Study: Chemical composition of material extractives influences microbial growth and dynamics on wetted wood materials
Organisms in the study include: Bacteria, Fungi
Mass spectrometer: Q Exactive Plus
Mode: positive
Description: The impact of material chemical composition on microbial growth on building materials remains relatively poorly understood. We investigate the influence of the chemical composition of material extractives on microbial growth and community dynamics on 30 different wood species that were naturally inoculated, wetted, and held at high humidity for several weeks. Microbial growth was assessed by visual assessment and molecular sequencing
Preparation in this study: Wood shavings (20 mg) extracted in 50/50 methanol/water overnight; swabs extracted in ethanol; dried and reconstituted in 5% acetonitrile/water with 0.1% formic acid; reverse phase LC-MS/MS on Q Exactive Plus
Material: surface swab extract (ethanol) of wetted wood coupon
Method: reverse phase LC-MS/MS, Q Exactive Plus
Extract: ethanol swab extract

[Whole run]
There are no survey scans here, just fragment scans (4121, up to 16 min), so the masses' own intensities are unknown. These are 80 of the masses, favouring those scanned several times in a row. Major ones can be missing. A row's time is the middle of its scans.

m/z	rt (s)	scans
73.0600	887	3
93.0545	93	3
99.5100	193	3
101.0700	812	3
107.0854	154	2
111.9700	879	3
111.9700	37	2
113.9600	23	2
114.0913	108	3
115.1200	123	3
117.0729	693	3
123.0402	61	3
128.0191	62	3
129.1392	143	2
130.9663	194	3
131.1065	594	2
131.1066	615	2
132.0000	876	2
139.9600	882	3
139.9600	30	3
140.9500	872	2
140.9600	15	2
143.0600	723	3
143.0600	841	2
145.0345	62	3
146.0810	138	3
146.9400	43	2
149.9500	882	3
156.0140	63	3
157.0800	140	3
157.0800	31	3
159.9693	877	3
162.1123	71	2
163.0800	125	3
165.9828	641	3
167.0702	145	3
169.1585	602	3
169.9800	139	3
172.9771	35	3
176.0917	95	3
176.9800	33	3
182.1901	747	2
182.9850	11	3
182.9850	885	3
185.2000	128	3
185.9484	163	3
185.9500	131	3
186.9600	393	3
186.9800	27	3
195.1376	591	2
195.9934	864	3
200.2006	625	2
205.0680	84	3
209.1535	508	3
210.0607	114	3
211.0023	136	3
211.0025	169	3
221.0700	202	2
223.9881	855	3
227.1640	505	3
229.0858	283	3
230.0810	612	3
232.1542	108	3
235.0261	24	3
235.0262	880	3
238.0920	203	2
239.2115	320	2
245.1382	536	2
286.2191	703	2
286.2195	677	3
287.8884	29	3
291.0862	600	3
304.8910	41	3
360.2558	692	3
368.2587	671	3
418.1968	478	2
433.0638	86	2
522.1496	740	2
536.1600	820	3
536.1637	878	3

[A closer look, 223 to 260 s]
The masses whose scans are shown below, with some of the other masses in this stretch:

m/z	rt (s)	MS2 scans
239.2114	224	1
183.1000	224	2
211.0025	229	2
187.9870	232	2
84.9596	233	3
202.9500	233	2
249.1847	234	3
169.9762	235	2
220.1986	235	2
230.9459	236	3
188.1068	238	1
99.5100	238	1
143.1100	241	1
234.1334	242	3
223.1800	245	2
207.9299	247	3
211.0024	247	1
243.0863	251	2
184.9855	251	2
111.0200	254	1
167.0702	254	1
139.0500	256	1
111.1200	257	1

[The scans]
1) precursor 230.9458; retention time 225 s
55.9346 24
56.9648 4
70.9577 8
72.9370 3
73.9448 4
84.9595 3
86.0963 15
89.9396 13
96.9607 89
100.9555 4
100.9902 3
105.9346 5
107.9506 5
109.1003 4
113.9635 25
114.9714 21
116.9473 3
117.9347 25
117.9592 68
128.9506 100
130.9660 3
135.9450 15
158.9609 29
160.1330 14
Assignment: Likely inorganic or metal-containing ion. Estimated probability 0.80.

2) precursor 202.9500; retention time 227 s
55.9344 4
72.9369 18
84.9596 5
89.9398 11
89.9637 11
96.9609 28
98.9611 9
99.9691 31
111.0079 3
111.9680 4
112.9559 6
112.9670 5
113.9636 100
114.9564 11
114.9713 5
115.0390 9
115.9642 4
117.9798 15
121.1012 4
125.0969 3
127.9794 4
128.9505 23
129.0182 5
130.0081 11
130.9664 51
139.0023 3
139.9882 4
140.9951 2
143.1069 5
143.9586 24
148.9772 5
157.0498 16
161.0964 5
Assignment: Likely inorganic or metal-containing ion. Estimated probability 0.80.

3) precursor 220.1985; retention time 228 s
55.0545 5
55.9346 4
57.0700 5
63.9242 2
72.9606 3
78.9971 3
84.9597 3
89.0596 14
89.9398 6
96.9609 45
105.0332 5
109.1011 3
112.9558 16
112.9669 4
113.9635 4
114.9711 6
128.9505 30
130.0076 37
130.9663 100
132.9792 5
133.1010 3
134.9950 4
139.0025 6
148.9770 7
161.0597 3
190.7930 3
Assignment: No confident match or formula.

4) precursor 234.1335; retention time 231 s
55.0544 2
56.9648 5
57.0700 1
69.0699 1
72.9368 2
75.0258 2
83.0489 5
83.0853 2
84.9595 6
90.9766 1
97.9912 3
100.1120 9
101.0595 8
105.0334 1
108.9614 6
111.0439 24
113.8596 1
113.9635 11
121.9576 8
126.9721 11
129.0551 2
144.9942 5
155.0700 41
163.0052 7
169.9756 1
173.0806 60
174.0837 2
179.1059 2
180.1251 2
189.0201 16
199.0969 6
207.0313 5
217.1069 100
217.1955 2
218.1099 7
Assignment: The ion is C10H20NO5+. Estimated probability 1.00.
Peak formulas, by exact mass: 83.0489 C5H7O+; 101.0595 C5H9O2+; 111.0439 C6H7O2+; 155.0700 C8H11O3+; 173.0806 C8H13O4+ loss of C2H7NO; 199.0969 C10H15O4+ loss of H2O + NH3; 217.1069 C10H17O5+ loss of NH3

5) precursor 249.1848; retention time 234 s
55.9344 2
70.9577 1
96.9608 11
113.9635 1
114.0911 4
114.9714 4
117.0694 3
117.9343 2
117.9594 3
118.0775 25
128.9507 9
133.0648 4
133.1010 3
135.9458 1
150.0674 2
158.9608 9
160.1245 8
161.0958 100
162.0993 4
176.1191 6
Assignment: The ion is C16H25O2+. Possibly formed in the source. Estimated probability 0.98.
Peak formulas, by exact mass: 133.0648 C9H9O+; 161.0958 C11H13O+ loss of C5H12O

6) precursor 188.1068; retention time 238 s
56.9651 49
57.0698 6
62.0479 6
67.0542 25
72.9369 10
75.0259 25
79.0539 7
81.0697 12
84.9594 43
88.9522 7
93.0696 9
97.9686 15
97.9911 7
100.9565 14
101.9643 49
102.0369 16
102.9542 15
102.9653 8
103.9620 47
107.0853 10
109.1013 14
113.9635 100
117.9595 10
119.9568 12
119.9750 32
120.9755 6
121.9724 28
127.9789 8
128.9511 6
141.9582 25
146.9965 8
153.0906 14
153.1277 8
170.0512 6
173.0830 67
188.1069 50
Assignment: No annotation.

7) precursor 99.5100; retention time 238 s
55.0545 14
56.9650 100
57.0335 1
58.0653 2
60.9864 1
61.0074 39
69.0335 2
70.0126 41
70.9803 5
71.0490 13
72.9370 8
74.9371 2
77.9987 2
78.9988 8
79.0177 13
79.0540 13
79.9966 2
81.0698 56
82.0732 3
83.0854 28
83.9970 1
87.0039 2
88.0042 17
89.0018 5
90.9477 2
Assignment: No confident match or formula.

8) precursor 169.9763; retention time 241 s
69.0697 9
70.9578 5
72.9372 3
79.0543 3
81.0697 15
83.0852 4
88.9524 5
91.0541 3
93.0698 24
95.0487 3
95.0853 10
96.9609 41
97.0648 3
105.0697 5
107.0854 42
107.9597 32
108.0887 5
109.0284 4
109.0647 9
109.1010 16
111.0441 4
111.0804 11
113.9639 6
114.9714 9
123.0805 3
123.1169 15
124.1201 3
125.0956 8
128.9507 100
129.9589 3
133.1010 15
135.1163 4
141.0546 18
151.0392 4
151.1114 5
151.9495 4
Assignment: Reads as iron adduct ion (FeC4H6N2O2+). A better scan would help confirm this. Estimated probability 0.95.

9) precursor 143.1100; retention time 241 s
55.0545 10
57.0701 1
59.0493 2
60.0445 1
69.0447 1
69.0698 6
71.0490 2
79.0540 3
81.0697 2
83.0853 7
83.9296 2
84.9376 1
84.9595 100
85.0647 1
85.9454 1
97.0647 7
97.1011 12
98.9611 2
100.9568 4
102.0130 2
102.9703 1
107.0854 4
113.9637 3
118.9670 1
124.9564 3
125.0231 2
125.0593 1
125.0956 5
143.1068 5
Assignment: Unassigned.

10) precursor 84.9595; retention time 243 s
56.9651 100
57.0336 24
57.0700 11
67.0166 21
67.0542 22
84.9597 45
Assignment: Neutral losses: CO to 56.9651.

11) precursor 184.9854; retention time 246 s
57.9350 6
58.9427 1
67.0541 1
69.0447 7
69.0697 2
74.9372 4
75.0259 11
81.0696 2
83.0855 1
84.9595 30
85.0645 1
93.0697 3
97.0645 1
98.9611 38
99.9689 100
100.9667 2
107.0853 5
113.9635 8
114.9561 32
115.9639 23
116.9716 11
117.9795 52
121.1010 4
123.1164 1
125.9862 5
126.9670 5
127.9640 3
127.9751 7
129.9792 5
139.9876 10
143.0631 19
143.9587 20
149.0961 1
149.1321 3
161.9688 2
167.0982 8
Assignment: Likely inorganic or metal-containing ion. Estimated probability 0.80.

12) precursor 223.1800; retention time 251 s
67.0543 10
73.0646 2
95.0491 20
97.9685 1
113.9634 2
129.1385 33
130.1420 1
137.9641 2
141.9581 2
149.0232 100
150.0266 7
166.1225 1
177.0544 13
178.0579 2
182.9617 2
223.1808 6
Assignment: The ion is C13H23N2O+. A better scan would help confirm this. Much of the strong signal is not assigned to this ion.

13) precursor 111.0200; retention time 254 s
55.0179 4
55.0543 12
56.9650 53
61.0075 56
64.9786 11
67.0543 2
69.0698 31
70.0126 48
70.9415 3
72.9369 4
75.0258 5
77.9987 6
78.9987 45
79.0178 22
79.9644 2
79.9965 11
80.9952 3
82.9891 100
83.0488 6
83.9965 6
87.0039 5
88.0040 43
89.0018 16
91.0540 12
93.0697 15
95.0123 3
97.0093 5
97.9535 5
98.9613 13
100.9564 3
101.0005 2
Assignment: Neutral losses: C2H4 to 82.9891, C2H6O to 64.9786.

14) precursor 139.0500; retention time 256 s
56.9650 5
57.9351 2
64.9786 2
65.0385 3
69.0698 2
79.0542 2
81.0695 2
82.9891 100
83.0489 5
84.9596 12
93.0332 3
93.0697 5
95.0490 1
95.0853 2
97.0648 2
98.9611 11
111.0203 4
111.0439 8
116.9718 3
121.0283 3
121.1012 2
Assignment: Tentative composition C6H7N2O2+. The call may need more than this one scan. Much of the strong signal is not assigned to this ion.

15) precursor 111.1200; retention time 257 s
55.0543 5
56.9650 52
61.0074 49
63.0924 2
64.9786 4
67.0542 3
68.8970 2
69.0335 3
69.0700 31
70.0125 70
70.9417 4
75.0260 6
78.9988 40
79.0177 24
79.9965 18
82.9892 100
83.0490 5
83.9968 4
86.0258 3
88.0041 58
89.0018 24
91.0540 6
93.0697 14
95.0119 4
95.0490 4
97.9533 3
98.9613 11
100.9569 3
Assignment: No confident match or formula.

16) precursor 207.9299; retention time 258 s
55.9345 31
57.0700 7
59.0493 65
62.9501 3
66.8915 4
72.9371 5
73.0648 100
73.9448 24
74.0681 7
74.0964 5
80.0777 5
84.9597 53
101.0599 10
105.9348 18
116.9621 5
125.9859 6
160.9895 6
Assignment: Not annotated.

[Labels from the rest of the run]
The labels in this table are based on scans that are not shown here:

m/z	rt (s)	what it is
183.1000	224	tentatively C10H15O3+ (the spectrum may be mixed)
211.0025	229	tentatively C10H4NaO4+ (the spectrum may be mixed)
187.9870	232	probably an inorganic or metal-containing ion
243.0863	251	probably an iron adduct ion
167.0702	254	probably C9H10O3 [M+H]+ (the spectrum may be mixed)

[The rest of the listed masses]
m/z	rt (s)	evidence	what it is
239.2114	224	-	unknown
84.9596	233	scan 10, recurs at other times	unknown (perhaps background, or a peak's tail)
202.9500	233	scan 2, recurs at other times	probably an inorganic or metal-containing ion (perhaps background, or a peak's tail)
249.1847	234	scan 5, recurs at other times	C16H25O2+ (perhaps background, or a peak's tail)
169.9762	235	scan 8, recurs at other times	probably an iron adduct ion (perhaps background, or a peak's tail)
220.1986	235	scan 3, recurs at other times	unknown (perhaps background, or a peak's tail)
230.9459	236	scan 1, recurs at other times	probably an inorganic or metal-containing ion (perhaps background, or a peak's tail)
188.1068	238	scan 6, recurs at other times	unknown (perhaps background, or a peak's tail)
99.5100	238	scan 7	unknown
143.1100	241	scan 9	unknown
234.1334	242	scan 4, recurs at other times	C10H20NO5+ (perhaps background, or a peak's tail)
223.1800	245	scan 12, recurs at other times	probably C13H23N2O+ (the spectrum may be mixed) (perhaps background, or a peak's tail)
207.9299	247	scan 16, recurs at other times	unknown (perhaps background, or a peak's tail)
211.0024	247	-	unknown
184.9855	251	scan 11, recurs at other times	probably an inorganic or metal-containing ion (perhaps background, or a peak's tail)
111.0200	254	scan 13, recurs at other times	unknown (perhaps background, or a peak's tail)
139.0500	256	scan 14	tentatively C6H7N2O2+ (the spectrum may be mixed)
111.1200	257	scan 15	unknown